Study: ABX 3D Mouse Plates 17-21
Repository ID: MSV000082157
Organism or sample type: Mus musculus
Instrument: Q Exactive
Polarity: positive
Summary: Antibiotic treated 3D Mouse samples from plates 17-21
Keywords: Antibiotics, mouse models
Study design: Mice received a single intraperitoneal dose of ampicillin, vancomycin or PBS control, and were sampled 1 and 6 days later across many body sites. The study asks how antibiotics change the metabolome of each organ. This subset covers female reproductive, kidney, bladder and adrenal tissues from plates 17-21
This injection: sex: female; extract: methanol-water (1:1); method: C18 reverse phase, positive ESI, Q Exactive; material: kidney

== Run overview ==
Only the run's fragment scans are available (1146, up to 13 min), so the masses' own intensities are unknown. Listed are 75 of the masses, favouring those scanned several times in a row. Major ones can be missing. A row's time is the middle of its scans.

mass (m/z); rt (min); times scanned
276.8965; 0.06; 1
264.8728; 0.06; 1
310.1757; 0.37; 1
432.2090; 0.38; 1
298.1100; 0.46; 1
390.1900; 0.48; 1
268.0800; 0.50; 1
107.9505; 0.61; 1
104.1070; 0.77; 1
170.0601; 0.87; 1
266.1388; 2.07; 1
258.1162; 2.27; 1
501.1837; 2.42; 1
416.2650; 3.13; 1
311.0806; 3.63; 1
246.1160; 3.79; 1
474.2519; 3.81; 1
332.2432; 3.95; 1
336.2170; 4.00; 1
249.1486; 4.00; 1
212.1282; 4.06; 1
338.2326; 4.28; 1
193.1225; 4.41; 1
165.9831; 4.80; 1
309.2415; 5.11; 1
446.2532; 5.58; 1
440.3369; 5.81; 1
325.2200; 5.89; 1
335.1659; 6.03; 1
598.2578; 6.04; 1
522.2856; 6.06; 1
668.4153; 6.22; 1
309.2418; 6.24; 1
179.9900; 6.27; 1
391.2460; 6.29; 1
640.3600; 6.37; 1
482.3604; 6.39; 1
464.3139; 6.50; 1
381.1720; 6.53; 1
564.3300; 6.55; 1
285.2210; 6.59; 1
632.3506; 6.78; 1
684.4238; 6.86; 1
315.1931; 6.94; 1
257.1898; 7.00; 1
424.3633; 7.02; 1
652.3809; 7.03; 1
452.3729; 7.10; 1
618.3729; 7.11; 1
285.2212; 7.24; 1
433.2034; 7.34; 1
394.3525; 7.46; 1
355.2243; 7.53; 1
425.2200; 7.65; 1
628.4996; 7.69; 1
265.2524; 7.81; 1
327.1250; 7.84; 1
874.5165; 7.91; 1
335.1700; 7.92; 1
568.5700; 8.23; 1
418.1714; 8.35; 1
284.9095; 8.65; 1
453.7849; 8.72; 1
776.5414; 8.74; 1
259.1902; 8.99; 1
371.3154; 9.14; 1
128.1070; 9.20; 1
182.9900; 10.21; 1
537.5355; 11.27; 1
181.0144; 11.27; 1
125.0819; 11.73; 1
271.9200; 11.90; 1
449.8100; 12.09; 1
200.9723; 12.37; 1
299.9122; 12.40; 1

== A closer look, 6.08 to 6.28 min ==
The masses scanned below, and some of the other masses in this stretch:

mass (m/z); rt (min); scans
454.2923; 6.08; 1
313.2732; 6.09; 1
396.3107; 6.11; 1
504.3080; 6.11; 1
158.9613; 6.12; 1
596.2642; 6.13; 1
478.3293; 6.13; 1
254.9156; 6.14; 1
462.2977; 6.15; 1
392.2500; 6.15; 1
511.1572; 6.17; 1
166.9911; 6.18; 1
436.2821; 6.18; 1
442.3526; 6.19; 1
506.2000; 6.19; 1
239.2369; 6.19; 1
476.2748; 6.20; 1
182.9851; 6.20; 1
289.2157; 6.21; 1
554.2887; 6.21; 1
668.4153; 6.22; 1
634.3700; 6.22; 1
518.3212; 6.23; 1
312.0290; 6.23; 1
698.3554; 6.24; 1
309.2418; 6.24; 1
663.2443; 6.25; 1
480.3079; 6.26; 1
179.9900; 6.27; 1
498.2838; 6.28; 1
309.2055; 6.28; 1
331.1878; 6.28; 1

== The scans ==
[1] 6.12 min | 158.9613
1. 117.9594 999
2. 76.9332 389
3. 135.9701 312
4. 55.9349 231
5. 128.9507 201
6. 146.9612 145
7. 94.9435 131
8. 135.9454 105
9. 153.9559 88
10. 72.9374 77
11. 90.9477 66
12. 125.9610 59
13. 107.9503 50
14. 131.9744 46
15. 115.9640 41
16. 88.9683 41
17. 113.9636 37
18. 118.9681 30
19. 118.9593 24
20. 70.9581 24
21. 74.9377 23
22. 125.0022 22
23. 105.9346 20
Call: Likely salt cluster ion. (p = 0.80)

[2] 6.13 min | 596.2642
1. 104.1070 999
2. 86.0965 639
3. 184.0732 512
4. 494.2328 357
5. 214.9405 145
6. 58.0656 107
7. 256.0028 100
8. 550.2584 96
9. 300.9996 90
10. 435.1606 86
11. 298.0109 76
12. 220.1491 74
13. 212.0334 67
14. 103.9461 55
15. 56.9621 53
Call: Fragments with one fitting formula: 104.1070 C5H14NO+, 86.0965 C5H12N+, 58.0656 C3H8N+. Commonly read as 104.1070 (choline), though other structures fit.

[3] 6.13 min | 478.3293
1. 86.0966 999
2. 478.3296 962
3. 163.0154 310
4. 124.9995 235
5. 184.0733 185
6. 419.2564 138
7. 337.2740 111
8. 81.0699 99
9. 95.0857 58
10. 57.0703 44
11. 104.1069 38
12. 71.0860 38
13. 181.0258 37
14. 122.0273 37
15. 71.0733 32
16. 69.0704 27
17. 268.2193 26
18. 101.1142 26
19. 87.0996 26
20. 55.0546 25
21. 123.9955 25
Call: Likely the lipid LPC 16:0 (C24H50NO7P, [M+H-H2O]+). (p = 0.79).
Assigned peaks:
- 57.0703 = C4H9+
- 81.0699 = C6H9+
- 86.0966 = C5H12N+
- 95.0857 = C7H11+
- 124.9995 = C2H6O4P+
- 163.0154 = C5H8O4P+
- 184.0733 = C5H15NO4P+
- 337.2740 = C21H37O3+
- 419.2564 = C21H40O6P+
- 478.3296 = C24H49NO6P+ (precursor)

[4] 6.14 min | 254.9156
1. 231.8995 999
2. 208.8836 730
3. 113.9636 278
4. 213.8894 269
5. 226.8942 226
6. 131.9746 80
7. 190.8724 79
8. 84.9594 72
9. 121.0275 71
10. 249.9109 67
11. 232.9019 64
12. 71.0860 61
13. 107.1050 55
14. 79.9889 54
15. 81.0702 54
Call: Likely inorganic or metal-containing ion. (p = 0.80)

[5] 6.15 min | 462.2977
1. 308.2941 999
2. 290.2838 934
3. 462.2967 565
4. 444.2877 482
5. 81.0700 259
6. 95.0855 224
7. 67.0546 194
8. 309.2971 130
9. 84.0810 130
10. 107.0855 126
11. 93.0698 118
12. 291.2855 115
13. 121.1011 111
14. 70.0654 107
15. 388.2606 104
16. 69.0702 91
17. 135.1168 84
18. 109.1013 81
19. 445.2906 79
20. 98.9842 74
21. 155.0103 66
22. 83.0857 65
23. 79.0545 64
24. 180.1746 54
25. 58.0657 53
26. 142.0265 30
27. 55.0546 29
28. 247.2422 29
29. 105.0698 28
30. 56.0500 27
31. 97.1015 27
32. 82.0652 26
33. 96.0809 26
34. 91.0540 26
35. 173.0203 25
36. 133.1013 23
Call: Likely the lipid LPE O-18:3 (C23H44NO6P, [M+H]+). (p = 0.85).
Assigned peaks:
- 58.0657 = C3H8N+
- 67.0546 = C5H7+
- 69.0702 = C5H9+
- 70.0654 = C4H8N+
- 79.0545 = C6H7+
- 81.0700 = C6H9+
- 83.0857 = C6H11+
- 84.0810 = C5H10N+
- 93.0698 = C7H9+
- 95.0855 = C7H11+
- 98.9842 = H4O4P+
- 107.0855 = C8H11+
- 109.1013 = C8H13+
- 121.1011 = C9H13+
- 135.1168 = C10H15+
- 155.0103 = C3H8O5P+
- 180.1746 = C12H22N+
- 290.2838 = C20H36N+
- 308.2941 = C20H38NO+
- 388.2606 = C20H39NO4P+
- 444.2877 = C23H43NO5P+
- 462.2967 = C23H45NO6P+ (precursor)

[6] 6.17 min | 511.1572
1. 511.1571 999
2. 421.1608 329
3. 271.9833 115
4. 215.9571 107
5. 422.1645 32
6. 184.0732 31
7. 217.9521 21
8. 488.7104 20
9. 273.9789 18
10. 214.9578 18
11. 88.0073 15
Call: Ion C25H28NaO10+, likely [M+Na]+ of C25H28O10; structure open. (p = 0.76).
Assigned peaks:
- 421.1608 = C23H26NaO6+
- 511.1571 = C25H28NaO10+ (precursor)

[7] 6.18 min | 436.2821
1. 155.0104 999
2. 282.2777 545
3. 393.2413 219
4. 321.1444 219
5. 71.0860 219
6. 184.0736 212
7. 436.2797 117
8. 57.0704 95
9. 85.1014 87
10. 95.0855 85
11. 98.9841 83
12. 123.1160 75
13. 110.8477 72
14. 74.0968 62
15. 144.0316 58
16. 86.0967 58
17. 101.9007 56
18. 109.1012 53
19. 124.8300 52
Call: Likely the lipid LPE 16:0 (C21H44NO7P, [M+H-H2O]+). (p = 0.70).
Assigned peaks:
- 57.0704 = C4H9+
- 71.0860 = C5H11+
- 74.0968 = C4H12N+
- 85.1014 = C6H13+
- 86.0967 = C5H12N+
- 95.0855 = C7H11+
- 98.9841 = H4O4P+
- 109.1012 = C8H13+
- 123.1160 = C9H15+
- 155.0104 = C3H8O5P+
- 184.0736 = C5H15NO4P+
- 393.2413 = C19H38O6P+
- 436.2797 = C21H43NO6P+ (precursor)

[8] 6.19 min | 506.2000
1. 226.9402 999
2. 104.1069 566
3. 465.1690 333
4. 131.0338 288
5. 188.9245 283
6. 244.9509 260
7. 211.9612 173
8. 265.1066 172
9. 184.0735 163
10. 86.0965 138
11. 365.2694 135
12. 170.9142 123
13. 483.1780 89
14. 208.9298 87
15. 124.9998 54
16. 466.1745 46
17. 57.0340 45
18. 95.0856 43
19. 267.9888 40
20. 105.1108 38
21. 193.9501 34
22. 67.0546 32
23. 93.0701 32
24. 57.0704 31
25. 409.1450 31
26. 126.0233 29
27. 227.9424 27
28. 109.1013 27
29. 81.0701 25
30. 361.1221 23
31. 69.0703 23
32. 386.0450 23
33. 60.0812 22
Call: Appears at about the same time as scan 6, and the two masses fit one molecule, C25H28O10, as [M+Na]+ there and [M+NH4]+ here. The ion is then C25H32NO10+.

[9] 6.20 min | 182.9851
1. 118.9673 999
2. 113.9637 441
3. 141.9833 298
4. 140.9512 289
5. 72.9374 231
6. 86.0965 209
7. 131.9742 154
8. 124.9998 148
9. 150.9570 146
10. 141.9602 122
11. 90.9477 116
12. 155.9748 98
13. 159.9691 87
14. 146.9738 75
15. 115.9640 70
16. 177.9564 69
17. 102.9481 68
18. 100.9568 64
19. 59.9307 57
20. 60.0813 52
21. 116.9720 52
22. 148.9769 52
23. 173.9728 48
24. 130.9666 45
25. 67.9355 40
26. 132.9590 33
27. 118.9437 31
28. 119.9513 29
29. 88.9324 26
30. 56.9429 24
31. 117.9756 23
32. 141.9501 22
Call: Likely inorganic or metal-containing ion. (p = 0.80)

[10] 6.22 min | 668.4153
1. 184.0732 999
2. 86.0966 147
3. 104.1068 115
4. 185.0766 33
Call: Fragments with one fitting formula: 104.1068 C5H14NO+, 86.0966 C5H12N+.

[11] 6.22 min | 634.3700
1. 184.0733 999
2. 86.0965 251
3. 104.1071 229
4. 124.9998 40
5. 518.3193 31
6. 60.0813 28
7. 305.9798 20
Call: Ion C31H57NO10P+, likely [M+H]+ of C31H56NO10P; structure open. (p = 0.72). Class: Glycerophospholipids.
Assigned peaks:
- 86.0965 = C5H12N+
- 104.1071 = C5H14NO+
- 184.0733 = C5H15NO4P+

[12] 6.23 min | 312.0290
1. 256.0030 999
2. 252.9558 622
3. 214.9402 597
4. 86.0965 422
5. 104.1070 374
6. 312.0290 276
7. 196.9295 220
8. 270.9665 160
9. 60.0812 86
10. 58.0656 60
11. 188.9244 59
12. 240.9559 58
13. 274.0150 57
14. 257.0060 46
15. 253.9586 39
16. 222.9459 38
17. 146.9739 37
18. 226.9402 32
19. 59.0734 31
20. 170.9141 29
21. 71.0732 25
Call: Losses from the precursor: C3H9N to 252.9558. Fragments with one fitting formula: 104.1070 C5H14NO+, 86.0965 C5H12N+, 60.0812 C3H10N+, 58.0656 C3H8N+. Commonly read as 104.1070 (choline), 86.0965 (leucine or isoleucine immonium), though other structures fit.

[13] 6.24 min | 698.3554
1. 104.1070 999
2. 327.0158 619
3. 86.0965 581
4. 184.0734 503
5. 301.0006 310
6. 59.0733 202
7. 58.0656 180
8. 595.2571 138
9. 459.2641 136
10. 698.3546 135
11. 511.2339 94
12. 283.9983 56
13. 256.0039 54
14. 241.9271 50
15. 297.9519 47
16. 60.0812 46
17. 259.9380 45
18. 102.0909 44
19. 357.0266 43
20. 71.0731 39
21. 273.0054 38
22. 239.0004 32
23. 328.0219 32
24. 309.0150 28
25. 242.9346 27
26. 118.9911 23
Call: Fragments with one fitting formula: 104.1070 C5H14NO+, 86.0965 C5H12N+, 58.0656 C3H8N+. Commonly read as 104.1070 (choline), though other structures fit.

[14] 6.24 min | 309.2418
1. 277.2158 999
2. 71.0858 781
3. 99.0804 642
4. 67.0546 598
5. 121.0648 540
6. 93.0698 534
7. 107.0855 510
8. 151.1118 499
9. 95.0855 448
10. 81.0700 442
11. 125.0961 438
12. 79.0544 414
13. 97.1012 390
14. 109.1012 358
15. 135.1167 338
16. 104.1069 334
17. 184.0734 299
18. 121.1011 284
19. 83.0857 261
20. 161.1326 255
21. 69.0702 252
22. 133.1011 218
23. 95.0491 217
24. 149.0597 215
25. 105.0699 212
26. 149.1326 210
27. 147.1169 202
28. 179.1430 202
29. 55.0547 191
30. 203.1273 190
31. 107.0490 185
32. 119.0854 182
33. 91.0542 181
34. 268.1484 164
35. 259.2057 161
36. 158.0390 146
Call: Losses from the precursor: CH4O to 277.2158. Fragments with one fitting formula: 161.1326 C12H17+, 151.1118 C10H15O+, 149.1326 C11H17+, 147.1169 C11H15+, 135.1167 C10H15+, 133.1011 C10H13+, 125.0961 C8H13O+, 121.1011 C9H13+, 121.0648 C8H9O+, 119.0854 C9H11+, 109.1012 C8H13+, 107.0855 C8H11+, 107.0490 C7H7O+, 105.0699 C8H9+, 104.1069 C5H14NO+, 99.0804 C6H11O+, 97.1012 C7H13+, 95.0855 C7H11+, 95.0491 C6H7O+, 93.0698 C7H9+, 91.0542 C7H7+, 83.0857 C6H11+, 81.0700 C6H9+, 79.0544 C6H7+, 71.0858 C5H11+, 69.0702 C5H9+, 67.0546 C5H7+, 55.0547 C4H7+. Commonly read as 104.1069 (choline), 91.0542 (benzyl or tropylium), though other structures fit.

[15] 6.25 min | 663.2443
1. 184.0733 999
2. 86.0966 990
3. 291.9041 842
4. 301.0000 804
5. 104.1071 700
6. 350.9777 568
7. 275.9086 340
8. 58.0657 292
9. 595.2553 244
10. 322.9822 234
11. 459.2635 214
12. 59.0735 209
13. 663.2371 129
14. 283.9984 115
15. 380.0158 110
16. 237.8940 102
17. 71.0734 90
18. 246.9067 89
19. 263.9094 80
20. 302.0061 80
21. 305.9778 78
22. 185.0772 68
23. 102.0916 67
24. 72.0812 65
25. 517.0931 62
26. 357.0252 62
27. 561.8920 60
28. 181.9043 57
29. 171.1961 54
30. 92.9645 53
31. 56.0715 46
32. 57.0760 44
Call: Fragments with one fitting formula: 104.1071 C5H14NO+, 102.0916 C5H12NO+, 86.0966 C5H12N+, 72.0812 C4H10N+, 58.0657 C3H8N+. Commonly read as 104.1071 (choline), though other structures fit.

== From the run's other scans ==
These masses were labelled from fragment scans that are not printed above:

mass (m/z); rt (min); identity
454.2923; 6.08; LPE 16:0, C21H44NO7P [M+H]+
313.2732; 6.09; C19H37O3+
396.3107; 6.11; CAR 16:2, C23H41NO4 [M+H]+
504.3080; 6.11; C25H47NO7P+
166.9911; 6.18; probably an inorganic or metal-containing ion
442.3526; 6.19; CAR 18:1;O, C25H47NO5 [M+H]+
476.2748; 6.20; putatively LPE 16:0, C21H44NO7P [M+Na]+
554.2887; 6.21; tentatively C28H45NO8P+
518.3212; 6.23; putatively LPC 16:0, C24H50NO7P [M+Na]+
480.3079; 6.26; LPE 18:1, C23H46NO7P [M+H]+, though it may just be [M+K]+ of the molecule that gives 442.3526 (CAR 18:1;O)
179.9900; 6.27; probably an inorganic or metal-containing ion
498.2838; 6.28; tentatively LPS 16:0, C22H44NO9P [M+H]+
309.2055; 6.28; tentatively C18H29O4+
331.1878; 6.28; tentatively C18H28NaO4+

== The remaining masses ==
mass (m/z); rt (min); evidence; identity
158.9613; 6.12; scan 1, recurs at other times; probably a salt cluster ion (perhaps background, or a peak's tail)
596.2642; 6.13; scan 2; unlabelled
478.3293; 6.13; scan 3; likely LPC 16:0, C24H50NO7P [M+H-H2O]+
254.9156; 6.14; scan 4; probably an inorganic or metal-containing ion
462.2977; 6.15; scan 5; likely LPE O-18:3, C23H44NO6P [M+H]+
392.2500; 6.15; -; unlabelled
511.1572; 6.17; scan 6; probably C25H28O10 [M+Na]+
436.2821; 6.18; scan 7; likely LPE 16:0, C21H44NO7P [M+H-H2O]+
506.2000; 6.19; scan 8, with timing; probably [M+NH4]+ of the molecule that gives 511.1572 (C25H28O10)
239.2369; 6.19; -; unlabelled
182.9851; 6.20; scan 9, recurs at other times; probably an inorganic or metal-containing ion (perhaps background, or a peak's tail)
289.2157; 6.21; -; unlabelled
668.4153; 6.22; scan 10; unlabelled
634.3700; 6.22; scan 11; probably C31H56NO10P [M+H]+
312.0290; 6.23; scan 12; unlabelled
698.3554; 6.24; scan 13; unlabelled
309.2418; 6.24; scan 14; unlabelled
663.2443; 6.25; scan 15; unlabelled

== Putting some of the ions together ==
- At 6.17 min, 2 masses probably come from one molecule, C25H28O10: 511.1572 [M+Na]+ and 506.2000 [M+NH4]+.